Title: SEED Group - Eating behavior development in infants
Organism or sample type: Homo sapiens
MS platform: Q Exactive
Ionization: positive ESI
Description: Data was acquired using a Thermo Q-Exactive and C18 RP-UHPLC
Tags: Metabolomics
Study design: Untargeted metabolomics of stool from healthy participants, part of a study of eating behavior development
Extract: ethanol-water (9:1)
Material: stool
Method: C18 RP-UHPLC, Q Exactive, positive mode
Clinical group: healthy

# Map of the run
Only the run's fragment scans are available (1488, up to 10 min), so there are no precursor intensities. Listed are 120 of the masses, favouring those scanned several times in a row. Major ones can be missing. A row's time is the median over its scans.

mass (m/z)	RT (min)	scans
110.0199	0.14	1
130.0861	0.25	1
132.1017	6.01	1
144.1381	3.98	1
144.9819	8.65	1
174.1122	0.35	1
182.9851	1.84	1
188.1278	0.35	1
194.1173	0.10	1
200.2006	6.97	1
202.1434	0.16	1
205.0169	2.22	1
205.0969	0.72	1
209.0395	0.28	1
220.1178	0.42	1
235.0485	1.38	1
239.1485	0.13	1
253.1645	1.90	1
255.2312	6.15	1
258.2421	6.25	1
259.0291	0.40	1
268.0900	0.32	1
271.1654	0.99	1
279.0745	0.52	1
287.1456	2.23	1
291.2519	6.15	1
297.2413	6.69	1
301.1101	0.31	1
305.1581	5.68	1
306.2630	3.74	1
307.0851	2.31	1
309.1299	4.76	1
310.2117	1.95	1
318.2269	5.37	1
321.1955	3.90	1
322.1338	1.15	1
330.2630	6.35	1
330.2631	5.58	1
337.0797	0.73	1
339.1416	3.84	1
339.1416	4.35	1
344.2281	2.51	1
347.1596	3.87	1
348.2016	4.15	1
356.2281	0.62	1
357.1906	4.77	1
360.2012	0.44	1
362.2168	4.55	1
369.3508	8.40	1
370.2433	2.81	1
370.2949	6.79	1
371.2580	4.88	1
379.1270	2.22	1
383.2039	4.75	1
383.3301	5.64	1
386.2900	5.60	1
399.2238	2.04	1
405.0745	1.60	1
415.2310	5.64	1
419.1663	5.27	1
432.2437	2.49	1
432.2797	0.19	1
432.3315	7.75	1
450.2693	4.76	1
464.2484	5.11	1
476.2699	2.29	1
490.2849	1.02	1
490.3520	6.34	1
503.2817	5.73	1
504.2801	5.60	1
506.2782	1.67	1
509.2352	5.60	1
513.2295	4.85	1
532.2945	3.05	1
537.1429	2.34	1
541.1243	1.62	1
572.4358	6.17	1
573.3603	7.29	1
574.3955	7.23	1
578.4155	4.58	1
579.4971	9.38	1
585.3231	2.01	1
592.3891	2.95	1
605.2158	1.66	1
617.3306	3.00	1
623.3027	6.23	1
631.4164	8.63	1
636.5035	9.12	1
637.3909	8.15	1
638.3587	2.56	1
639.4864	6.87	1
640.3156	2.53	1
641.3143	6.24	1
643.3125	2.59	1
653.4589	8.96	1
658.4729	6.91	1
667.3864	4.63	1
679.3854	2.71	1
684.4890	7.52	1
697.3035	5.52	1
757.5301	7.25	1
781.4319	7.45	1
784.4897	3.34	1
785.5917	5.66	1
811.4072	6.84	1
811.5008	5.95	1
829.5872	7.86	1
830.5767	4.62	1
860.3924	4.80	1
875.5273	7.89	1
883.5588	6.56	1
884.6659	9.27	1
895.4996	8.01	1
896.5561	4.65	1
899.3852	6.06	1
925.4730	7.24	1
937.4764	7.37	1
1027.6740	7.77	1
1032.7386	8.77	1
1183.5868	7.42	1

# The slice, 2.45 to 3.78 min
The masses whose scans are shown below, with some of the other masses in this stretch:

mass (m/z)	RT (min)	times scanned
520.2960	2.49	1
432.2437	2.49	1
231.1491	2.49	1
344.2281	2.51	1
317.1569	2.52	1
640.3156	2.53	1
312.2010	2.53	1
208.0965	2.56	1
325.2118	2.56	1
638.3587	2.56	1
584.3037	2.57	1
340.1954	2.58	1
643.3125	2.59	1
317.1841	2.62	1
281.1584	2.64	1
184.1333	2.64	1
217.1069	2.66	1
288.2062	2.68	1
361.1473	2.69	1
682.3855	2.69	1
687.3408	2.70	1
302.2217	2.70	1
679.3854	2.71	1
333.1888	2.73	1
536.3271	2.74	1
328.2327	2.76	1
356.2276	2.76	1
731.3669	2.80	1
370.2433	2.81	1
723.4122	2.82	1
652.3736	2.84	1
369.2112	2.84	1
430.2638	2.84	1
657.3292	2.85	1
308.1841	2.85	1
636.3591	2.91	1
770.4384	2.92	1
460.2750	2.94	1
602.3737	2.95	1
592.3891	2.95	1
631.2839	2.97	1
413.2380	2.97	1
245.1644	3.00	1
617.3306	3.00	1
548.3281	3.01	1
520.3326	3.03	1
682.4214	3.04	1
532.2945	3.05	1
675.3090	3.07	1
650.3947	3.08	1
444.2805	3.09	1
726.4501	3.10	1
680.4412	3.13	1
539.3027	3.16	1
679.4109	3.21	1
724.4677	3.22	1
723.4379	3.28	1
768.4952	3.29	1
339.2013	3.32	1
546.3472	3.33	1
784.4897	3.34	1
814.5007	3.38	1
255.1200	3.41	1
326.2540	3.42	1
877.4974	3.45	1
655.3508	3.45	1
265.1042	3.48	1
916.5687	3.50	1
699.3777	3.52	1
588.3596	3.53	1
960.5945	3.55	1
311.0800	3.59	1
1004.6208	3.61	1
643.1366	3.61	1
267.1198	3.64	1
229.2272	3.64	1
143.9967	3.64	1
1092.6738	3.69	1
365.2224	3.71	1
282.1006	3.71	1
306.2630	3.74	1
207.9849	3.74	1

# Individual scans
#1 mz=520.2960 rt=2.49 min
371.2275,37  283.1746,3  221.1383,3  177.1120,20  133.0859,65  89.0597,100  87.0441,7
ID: Likely formula C21H42O13 ([M+NH4]+, ion C21H46NO13+). Class: Organooxygen compounds.
Annotated peaks:
  87.0441 C4H7O2+
  89.0597 C4H9O2+
  177.1120 C8H17O4+
  371.2275 C16H35O9+
Possible structures for C21H42O13 [M+NH4]+ (probability):
  0.10 OCCOCCOCCOCCOCCOCCOCCOCCOC1OCC(O)C(O)C1O (in silico)
  0.05 OCCOCCOCCOCCOCCOCCOCCOCCOC1OC(CO)C(O)C1O (in silico)
  0.85 not listed

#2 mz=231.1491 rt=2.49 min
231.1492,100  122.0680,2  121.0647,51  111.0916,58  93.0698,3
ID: Composition C14H19N2O+; not identified further.
Annotated peaks:
  93.0698 C7H9+
  111.0916 C6H11N2+
  121.0647 C8H9O+
  231.1492 C14H19N2O+ precursor

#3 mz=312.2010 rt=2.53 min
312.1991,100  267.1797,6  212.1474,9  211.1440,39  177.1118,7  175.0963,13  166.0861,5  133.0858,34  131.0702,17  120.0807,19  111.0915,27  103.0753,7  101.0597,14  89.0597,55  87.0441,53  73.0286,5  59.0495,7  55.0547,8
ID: Composition C13H30NO7+; not identified further.
Annotated peaks:
  55.0547 C4H7+
  59.0495 C3H7O+
  73.0286 C3H5O2+
  87.0441 C4H7O2+
  89.0597 C4H9O2+
  101.0597 C5H9O2+
  103.0753 C5H11O2+
  131.0702 C6H11O3+
  166.0861 C9H12NO2+
  177.1118 C8H17O4+
  267.1797 C12H27O6+
  312.1991 C13H30NO7+ precursor

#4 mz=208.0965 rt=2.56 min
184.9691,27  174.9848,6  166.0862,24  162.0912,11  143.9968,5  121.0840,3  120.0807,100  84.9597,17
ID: Best structure, with high confidence: N-acetylphenylalanine, CC(=O)NC(Cc1ccccc1)C(=O)O (C11H13NO3, [M+H]+). Class: Carboxylic acids and derivatives.
Annotated peaks:
  120.0807 C8H10N+ phenylalanine immonium
  162.0912 C10H12NO+
  166.0862 C9H12NO2+
Possible structures for C11H13NO3 [M+H]+ (probability):
  0.91 N-acetylphenylalanine, CC(=O)NC(Cc1ccccc1)C(=O)O
  0.09 not listed

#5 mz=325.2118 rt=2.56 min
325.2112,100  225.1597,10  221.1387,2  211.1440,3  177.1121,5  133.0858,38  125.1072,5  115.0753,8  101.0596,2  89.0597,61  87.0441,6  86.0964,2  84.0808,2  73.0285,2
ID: Tentative composition C17H29N2O4+.
Annotated peaks:
  87.0441 C4H7O2+
  115.0753 C6H11O2+
  125.1072 C7H13N2+
  211.1440 C11H19N2O2+
  225.1597 C12H21N2O2+
  325.2112 C17H29N2O4+ precursor

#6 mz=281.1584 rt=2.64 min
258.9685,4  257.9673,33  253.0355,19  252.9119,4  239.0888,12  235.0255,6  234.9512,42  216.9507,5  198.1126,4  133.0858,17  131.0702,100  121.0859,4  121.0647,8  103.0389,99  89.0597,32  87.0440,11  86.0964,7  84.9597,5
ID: [M+H]+ of C12H24O7; best candidate, uncertain: CCOC(=O)COCCOCCOCCOCCO. Class: Carboxylic acids and derivatives.
Annotated peaks:
  87.0440 C4H7O2+
  89.0597 C4H9O2+
  103.0389 C4H7O3+
  121.0647 C8H9O+
  131.0702 C6H11O3+
Possible structures for C12H24O7 [M+H]+ (probability):
  0.61 CCOC(=O)COCCOCCOCCOCCO
  0.39 not listed

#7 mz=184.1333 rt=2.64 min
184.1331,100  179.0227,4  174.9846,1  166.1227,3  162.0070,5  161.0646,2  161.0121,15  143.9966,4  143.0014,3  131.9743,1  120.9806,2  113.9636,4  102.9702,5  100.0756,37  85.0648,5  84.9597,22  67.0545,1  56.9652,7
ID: Likely formula C10H17NO2 ([M+H]+, ion C10H18NO2+).

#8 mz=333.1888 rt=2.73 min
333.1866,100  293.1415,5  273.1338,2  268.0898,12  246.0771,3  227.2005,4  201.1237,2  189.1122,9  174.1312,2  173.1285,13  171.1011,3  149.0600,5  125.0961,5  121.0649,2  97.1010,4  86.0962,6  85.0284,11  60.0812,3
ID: Fragments with one fitting formula: 173.1285 C8H17N2O2+, 125.0961 C8H13O+, 121.0649 C8H9O+, 97.1010 C7H13+, 86.0962 C5H12N+, 85.0284 C4H5O2+, 60.0812 C3H10N+. Formula: undetermined. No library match.

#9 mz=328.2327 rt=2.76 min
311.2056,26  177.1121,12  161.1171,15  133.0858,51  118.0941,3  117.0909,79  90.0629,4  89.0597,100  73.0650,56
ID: [M+NH4]+ of C14H30O7, probably CCOCCOCCOCCOCCOCCOCCO. Class: Organooxygen compounds.
Annotated peaks:
  73.0650 C4H9O+ from *CCOCC
  89.0597 C4H9O2+
  117.0909 C6H13O2+ from *CCOCCOCC
  161.1171 C8H17O3+ from *CCOCCOCCOCC
  177.1121 C8H17O4+
  311.2056 C14H31O7+
Possible structures for C14H30O7 [M+NH4]+ (probability):
  0.71 CCOCCOCCOCCOCCOCCOCCO
  0.29 not listed

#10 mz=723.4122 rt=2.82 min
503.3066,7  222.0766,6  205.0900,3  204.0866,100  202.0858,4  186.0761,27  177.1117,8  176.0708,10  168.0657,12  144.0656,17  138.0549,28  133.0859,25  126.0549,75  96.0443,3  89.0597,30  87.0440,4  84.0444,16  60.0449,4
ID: Fragments with one fitting formula: 168.0657 C8H10NO3+, 144.0656 C6H10NO3+, 138.0549 C7H8NO2+, 126.0549 C6H8NO2+, 89.0597 C4H9O2+, 84.0444 C4H6NO+. Formula: undetermined. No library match.

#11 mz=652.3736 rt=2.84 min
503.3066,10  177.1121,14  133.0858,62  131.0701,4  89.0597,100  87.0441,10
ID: Likely formula C27H54O16 ([M+NH4]+, ion C27H58NO16+). Class: Organooxygen compounds.
Annotated peaks:
  87.0441 C4H7O2+
  89.0597 C4H9O2+
  131.0701 C6H11O3+
  177.1121 C8H17O4+
  503.3066 C22H47O12+
Possible structures for C27H54O16 [M+NH4]+ (probability):
  0.13 OCCOCCOCCOCCOCCOCCOCCOCCOCCOCCOCCOC1OCC(O)C(O)C1O (in silico)
  0.03 OCCOCCOCCOCCOCCOCCOCCOCCOCCOCCOCCOC1OC(CO)C(O)C1O (in silico)
  0.03 COC(=O)C(O)C(O)COCCOCCOCCOCCOCCOCCOCCOCCOCCOCCOCCO (in silico)
  0.81 not listed

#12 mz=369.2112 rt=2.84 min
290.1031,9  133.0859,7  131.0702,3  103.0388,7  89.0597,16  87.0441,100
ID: Likely formula C16H32O9 ([M+H]+, ion C16H33O9+).
Annotated peaks:
  87.0441 C4H7O2+
  89.0597 C4H9O2+
  103.0388 C4H7O3+
Possible structures for C16H32O9 [M+H]+ (probability):
  0.13 CC(=O)OCCOCCOCCOCCOCCOCCOCCO (in silico)
  0.03 OCCOCCOCCOC=COCCOCCOCCOCCO (in silico)
  0.84 not listed

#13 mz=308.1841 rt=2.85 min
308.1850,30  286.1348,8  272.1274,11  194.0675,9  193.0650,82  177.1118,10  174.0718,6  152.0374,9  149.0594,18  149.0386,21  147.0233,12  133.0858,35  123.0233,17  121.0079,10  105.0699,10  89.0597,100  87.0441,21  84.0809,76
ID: Fragments with one fitting formula: 105.0699 C8H9+, 89.0597 C4H9O2+, 87.0441 C4H7O2+, 84.0809 C5H10N+. Candidate ion formulas, none certain: C17H26NO4+ 0.16. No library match.

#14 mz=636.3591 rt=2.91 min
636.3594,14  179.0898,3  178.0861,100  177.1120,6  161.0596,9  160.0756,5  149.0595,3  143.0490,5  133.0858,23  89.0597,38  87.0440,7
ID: Candidate ion formulas, none certain: C30H54NO13+ 0.55. If right, neutral C30H50O13, [M+NH4]+. Under C30H54NO13+: assigned ions: 178.0861 C10H12NO2+, 177.1120 C8H17O4+, 161.0596 C10H9O2+, 160.0756 C10H10NO+, 143.0490 C10H7O+, 89.0597 C4H9O2+, 87.0440 C4H7O2+. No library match.

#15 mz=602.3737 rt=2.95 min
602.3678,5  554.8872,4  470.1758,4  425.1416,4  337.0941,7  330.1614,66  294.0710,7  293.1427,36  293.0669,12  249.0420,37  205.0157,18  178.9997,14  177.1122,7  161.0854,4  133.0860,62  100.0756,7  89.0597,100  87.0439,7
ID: [M+NH4]+ of C27H52O13; best candidate, uncertain: C#CCOCCOCCOCCOCCOCCOCCOCCOCCOCCOCCOCCOCCO.
Annotated peaks:
  87.0439 C4H7O2+
  89.0597 C4H9O2+
  177.1122 C8H17O4+
  330.1614 C23H22O2+•
  602.3678 C27H56NO13+ precursor
Possible structures for C27H52O13 [M+NH4]+ (probability):
  0.66 C#CCOCCOCCOCCOCCOCCOCCOCCOCCOCCOCCOCCOCCO
  0.34 not listed

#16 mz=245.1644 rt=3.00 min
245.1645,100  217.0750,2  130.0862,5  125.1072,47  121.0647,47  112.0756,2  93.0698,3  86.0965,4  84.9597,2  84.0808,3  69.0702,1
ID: Likely formula C15H20N2O ([M+H]+, ion C15H21N2O+). This scan alone may not settle the call.
Annotated peaks:
  84.0808 C5H10N+
  86.0965 C5H12N+
  93.0698 C7H9+
  121.0647 C8H9O+
  125.1072 C7H13N2+
  245.1645 C15H21N2O+ precursor

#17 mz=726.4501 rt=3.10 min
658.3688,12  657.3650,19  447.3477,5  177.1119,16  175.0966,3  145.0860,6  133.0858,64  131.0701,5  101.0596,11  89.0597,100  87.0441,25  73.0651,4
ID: Likely formula C31H64O17 ([M+NH4]+, ion C31H68NO17+). Class: Glycerolipids.
Annotated peaks:
  87.0441 C4H7O2+
  89.0597 C4H9O2+
  101.0596 C5H9O2+
  131.0701 C6H11O3+
  145.0860 C7H13O3+
  177.1119 C8H17O4+
Possible structures for C31H64O17 [M+NH4]+ (probability):
  0.07 OCCOCCOCCOCCOCCOCCOCCOCC(O)COCCOCCOCCOCCOCCOCCOCCO (in silico)
  0.03 OCCOCCOCCOCCOCCOCCOCCOCCOCC(O)COCCOCCOCCOCCOCCOCCO (in silico)
  0.90 not listed

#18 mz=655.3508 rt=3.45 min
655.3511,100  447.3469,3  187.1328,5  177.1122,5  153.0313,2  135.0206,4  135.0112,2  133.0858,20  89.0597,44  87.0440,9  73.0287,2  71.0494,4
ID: Likely formula C28H56O15 ([M+Na]+, ion C28H56NaO15+). Another ion of the same compound would help confirm this.
Annotated peaks:
  71.0494 C4H7O+
  87.0440 C4H7O2+
  89.0597 C4H9O2+
  177.1122 C8H17O4+
  187.1328 C10H19O3+
  655.3511 C28H56NaO15+ precursor

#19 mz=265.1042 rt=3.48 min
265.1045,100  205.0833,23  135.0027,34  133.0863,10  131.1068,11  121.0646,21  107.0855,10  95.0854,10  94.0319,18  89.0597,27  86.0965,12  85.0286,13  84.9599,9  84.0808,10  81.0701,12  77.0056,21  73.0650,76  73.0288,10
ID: Precursor loses C2H4O2 to 205.0833. Fragments with one fitting formula: 131.1068 C7H15O2+, 121.0646 C8H9O+, 107.0855 C8H11+, 95.0854 C7H11+, 89.0597 C4H9O2+, 86.0965 C5H12N+, 85.0286 C4H5O2+, 84.0808 C5H10N+, 81.0701 C6H9+, 73.0650 C4H9O+, 73.0288 C3H5O2+. Formula: undetermined. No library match.

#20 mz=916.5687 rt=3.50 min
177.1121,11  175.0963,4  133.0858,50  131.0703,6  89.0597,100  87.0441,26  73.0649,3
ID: [M+NH4]+ of C40H82O21, probably OCCOCCOCCOCCOCCOCCOCCOCCOCCOCCOCCOCCOCCOCCOCCOCCOCCOCCOCCOCCO. Class: Organooxygen compounds.
Annotated peaks:
  87.0441 C4H7O2+
  89.0597 C4H9O2+ from *CCOCCO
  131.0703 C6H11O3+
  177.1121 C8H17O4+ from *CCOCCOCCOCCO
Possible structures for C40H82O21 [M+NH4]+ (probability):
  0.77 OCCOCCOCCOCCOCCOCCOCCOCCOCCOCCOCCOCCOCCOCCOCCOCCOCCOCCOCCOCCO
  0.23 not listed

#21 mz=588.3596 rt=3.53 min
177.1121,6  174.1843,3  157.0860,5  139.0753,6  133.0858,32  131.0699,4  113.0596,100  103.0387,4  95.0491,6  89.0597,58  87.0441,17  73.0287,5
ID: [M+NH4]+ of C26H50O13; best candidate, uncertain: C=C(C)C(=O)OCCOCCOCCOCCOCCOCCOCCOCCOCCOCCOCCO.
Annotated peaks:
  73.0287 C3H5O2+
  87.0441 C4H7O2+
  89.0597 C4H9O2+
  95.0491 C6H7O+
  103.0387 C4H7O3+
  113.0596 C6H9O2+
  139.0753 C8H11O2+
  157.0860 C8H13O3+
  177.1121 C8H17O4+
Possible structures for C26H50O13 [M+NH4]+ (probability):
  0.68 C=C(C)C(=O)OCCOCCOCCOCCOCCOCCOCCOCCOCCOCCOCCO
  0.32 not listed

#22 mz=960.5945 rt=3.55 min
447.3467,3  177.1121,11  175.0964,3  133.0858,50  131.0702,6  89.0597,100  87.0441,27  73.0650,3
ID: [M+NH4]+ of C42H86O22, probably OCCOCCOCCOCCOCCOCCOCCOCCOCCOCCOCCOCCOCCOCCOCCOCCOCCOCCOCCOCCOCCO. Class: Organooxygen compounds.
Annotated peaks:
  87.0441 C4H7O2+
  89.0597 C4H9O2+ from *CCOCCO
  131.0702 C6H11O3+
  177.1121 C8H17O4+ from *CCOCCOCCOCCO
Possible structures for C42H86O22 [M+NH4]+ (probability):
  0.77 OCCOCCOCCOCCOCCOCCOCCOCCOCCOCCOCCOCCOCCOCCOCCOCCOCCOCCOCCOCCOCCO
  0.23 not listed

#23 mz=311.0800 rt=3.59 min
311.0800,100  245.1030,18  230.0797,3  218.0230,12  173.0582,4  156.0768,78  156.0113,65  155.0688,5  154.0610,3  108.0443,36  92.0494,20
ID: Sulfadimethoxine, C12H14N4O4S, [M+H]+, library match (level 2). SMILES COc1cc(NS(=O)(=O)c2ccc(N)cc2)nc(OC)n1 The isomer Sulfadoxine (COc1ncnc(NS(=O)(=O)c2ccc(N)cc2)c1OC) fits about as well. Belongs to Benzene and substituted derivatives.
Annotated peaks:
  92.0494 C6H6N+
  108.0443 C6H6NO+
  154.0610 C6H8N3O2+
  156.0113 C6H6NO2S+
  156.0768 C6H10N3O2+
  218.0230 C6H8N3O4S+
  245.1030 C12H13N4O2+
  311.0800 C12H15N4O4S+ precursor

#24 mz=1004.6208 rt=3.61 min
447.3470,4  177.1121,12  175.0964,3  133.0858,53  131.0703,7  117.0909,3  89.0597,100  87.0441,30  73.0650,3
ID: [M+NH4]+ of C44H90O23, probably OCCOCCOCCOCCOCCOCCOCCOCCOCCOCCOCCOCCOCCOCCOCCOCCOCCOCCOCCOCCOCCOCCO. Class: Organooxygen compounds.
Annotated peaks:
  87.0441 C4H7O2+
  89.0597 C4H9O2+ from *CCOCCO
  131.0703 C6H11O3+
  177.1121 C8H17O4+ from *CCOCCOCCOCCO
  447.3470 C28H47O4+
Possible structures for C44H90O23 [M+NH4]+ (probability):
  0.75 OCCOCCOCCOCCOCCOCCOCCOCCOCCOCCOCCOCCOCCOCCOCCOCCOCCOCCOCCOCCOCCOCCO
  0.25 not listed

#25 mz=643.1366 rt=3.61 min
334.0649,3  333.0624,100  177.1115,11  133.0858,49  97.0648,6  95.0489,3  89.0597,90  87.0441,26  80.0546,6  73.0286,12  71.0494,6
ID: Comes out with scan 23, and together they fit one molecule, C12H14N4O4S, as [M+H]+ there and [2M+Na]+ here. [2M+Na]+ of C12H14N4O4S, probably Sulfadimethoxine, COc1cc(NS(=O)(=O)c2ccc(N)cc2)nc(OC)n1. Class: Benzene and substituted derivatives. Another ion of the same compound would help confirm this.
Annotated peaks:
  71.0494 C4H7O+
  73.0286 C3H5O2+
  87.0441 C4H7O2+
  89.0597 C4H9O2+
  97.0648 C6H9O+

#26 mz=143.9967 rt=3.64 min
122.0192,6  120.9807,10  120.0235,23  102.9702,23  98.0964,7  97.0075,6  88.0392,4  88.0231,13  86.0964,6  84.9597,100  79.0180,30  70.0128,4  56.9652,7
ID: Reads as inorganic or metal-containing ion. This scan alone may not settle the call.

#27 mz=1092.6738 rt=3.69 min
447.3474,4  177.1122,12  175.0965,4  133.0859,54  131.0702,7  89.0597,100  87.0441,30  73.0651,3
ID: [M+NH4]+ of C48H98O25, probably OCCOCCOCCOCCOCCOCCOCCOCCOCCOCCOCCOCCOCCOCCOCCOCCOCCOCCOCCOCCOCCOCCOCCOCCO.
Annotated peaks:
  87.0441 C4H7O2+
  89.0597 C4H9O2+ from *CCOCCO
  131.0702 C6H11O3+
  175.0965 C8H15O4+
  177.1122 C8H17O4+ from *CCOCCOCCOCCO
Possible structures for C48H98O25 [M+NH4]+ (probability):
  0.71 OCCOCCOCCOCCOCCOCCOCCOCCOCCOCCOCCOCCOCCOCCOCCOCCOCCOCCOCCOCCOCCOCCOCCOCCO
  0.29 not listed

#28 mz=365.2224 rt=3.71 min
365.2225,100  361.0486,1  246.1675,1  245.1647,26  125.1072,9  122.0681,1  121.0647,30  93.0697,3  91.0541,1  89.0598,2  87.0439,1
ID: Likely formula C23H28N2O2 ([M+H]+, ion C23H29N2O2+).
Annotated peaks:
  93.0697 C7H9+
  121.0647 C8H9O+
  125.1072 C7H13N2+
  245.1647 C15H21N2O+
  365.2225 C23H29N2O2+ precursor

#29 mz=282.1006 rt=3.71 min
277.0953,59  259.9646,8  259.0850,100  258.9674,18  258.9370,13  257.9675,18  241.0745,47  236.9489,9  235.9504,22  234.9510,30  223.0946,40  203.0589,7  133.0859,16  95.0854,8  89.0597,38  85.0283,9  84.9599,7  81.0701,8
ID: Fragments with one fitting formula: 95.0854 C7H11+, 89.0597 C4H9O2+, 85.0283 C4H5O2+, 81.0701 C6H9+. Formula: undetermined. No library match.

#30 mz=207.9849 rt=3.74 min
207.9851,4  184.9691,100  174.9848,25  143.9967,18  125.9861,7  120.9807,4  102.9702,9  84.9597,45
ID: Reads as inorganic or metal-containing ion.

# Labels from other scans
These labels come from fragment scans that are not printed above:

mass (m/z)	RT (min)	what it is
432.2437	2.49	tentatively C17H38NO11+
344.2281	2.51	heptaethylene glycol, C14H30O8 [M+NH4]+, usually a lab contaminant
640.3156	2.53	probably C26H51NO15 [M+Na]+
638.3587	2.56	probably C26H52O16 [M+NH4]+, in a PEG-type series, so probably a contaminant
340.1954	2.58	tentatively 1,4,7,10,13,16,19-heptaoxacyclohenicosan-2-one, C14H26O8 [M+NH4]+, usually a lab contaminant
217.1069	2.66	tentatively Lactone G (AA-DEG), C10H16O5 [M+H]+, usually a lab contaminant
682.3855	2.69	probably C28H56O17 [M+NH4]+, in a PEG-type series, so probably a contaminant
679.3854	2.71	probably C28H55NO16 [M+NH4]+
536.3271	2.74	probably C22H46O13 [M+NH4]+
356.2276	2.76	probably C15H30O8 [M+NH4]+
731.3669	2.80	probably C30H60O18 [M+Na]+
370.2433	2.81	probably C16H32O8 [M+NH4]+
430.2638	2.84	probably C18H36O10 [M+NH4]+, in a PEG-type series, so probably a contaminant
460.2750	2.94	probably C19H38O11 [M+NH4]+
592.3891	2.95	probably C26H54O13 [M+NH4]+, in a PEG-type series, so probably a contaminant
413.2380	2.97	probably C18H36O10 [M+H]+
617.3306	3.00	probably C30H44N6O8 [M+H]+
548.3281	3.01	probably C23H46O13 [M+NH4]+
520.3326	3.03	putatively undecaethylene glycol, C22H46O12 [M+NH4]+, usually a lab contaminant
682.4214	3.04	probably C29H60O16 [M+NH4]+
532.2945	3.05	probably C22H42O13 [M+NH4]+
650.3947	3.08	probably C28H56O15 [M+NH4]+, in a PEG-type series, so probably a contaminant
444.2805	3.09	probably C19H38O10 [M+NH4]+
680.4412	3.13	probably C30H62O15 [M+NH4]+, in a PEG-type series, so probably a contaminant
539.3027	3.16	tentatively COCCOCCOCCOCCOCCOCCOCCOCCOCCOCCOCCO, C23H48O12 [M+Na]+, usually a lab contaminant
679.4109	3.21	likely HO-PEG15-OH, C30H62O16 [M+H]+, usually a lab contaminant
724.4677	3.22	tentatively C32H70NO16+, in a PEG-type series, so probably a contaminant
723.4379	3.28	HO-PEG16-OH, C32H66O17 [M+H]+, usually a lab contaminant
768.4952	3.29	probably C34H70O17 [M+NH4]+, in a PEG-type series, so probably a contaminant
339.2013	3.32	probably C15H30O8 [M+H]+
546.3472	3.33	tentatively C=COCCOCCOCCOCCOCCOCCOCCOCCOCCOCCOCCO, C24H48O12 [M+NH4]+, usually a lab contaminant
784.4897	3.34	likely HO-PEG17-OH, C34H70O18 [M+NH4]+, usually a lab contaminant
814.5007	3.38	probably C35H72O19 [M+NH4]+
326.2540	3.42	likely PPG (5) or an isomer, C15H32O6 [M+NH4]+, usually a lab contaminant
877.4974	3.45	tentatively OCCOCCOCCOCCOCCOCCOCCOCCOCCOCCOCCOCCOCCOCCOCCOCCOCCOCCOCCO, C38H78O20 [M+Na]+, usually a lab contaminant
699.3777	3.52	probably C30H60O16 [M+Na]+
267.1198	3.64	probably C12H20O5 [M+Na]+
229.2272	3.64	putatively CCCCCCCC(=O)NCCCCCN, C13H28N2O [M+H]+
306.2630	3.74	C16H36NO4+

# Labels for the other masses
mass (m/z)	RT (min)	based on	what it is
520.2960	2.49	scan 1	probably C21H42O13 [M+NH4]+
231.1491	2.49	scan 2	C14H19N2O+
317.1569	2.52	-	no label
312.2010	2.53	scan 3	C13H30NO7+
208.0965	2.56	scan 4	N-acetylphenylalanine, C11H13NO3 [M+H]+
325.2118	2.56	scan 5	tentatively C17H29N2O4+
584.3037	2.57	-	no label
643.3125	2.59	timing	probably [M+Na]+ of the molecule that gives 638.3587 (C26H52O16), in a PEG-type series, so probably a contaminant
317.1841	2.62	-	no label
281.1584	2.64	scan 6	tentatively CCOC(=O)COCCOCCOCCOCCO, C12H24O7 [M+H]+, usually a lab contaminant
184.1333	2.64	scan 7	probably C10H17NO2 [M+H]+
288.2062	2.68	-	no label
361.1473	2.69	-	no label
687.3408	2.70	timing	probably [M+Na]+ of the molecule that gives 682.3855 (C28H56O17), in a PEG-type series, so probably a contaminant
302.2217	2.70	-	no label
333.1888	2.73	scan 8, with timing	probably [M+Na]+ of the molecule that gives 328.2327 (likely CCOCCOCCOCCOCCOCCOCCO), usually a lab contaminant
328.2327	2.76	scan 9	likely CCOCCOCCOCCOCCOCCOCCO, C14H30O7 [M+NH4]+, usually a lab contaminant
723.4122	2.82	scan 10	no label
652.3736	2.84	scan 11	probably C27H54O16 [M+NH4]+
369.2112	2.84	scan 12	probably C16H32O9 [M+H]+
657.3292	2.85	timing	probably [M+Na]+ of the molecule that gives 652.3736 (C27H54O16)
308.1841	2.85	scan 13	no label
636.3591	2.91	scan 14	no label
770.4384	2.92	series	likely a PEG-type polymer or detergent, in a series with steps of C2H4O
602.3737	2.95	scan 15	tentatively C#CCOCCOCCOCCOCCOCCOCCOCCOCCOCCOCCOCCOCCO, C27H52O13 [M+NH4]+, usually a lab contaminant
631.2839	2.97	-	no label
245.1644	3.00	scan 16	probably C15H20N2O [M+H]+
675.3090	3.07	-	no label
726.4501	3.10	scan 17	probably C31H64O17 [M+NH4]+
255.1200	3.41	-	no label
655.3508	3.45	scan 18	probably C28H56O15 [M+Na]+
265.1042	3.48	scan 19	no label
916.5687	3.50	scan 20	likely OCCOCCOCCOCCOCCOCCOCCOCCOCCOCCOCCOCCOCCOCCOCCOCCOCCOCCOCCOCCO, C40H82O21 [M+NH4]+, usually a lab contaminant
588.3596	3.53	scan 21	tentatively C=C(C)C(=O)OCCOCCOCCOCCOCCOCCOCCOCCOCCOCCOCCO, C26H50O13 [M+NH4]+, usually a lab contaminant
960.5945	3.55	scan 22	likely OCCOCCOCCOCCOCCOCCOCCOCCOCCOCCOCCOCCOCCOCCOCCOCCOCCOCCOCCOCCOCCO, C42H86O22 [M+NH4]+, usually a lab contaminant
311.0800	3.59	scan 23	putatively Sulfadimethoxine or an isomer, C12H14N4O4S [M+H]+, often an added standard
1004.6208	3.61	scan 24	likely OCCOCCOCCOCCOCCOCCOCCOCCOCCOCCOCCOCCOCCOCCOCCOCCOCCOCCOCCOCCOCCOCCO, C44H90O23 [M+NH4]+, usually a lab contaminant
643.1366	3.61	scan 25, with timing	probably [2M+Na]+ of the molecule that gives 311.0800 (putatively Sulfadimethoxine or an isomer), often an added standard
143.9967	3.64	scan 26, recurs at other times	probably an inorganic or metal-containing ion (perhaps background, or a peak's tail)
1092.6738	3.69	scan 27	likely OCCOCCOCCOCCOCCOCCOCCOCCOCCOCCOCCOCCOCCOCCOCCOCCOCCOCCOCCOCCOCCOCCOCCOCCO, C48H98O25 [M+NH4]+, usually a lab contaminant
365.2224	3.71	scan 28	probably C23H28N2O2 [M+H]+
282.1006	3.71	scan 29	no label
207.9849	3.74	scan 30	probably an inorganic or metal-containing ion

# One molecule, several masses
- At 2.56 min, 2 masses probably come from one molecule, C26H52O16, in a PEG-type series, so probably a contaminant: 638.3587 [M+NH4]+ and 643.3125 [M+Na]+.
- At 2.69 min, 2 masses probably come from one molecule, C28H56O17, in a PEG-type series, so probably a contaminant: 682.3855 [M+NH4]+ and 687.3408 [M+Na]+.
- At 2.76 min, 2 masses probably come from one molecule, likely CCOCCOCCOCCOCCOCCOCCO (C14H30O7), usually a lab contaminant: 328.2327 [M+NH4]+ and 333.1888 [M+Na]+.
- At 2.84 min, 2 masses probably come from one molecule, C27H54O16: 652.3736 [M+NH4]+ and 657.3292 [M+Na]+.
- At 3.59 min, 2 masses probably come from one molecule, putatively Sulfadimethoxine or an isomer (C12H14N4O4S), often an added standard: 311.0800 [M+H]+ and 643.1366 [2M+Na]+.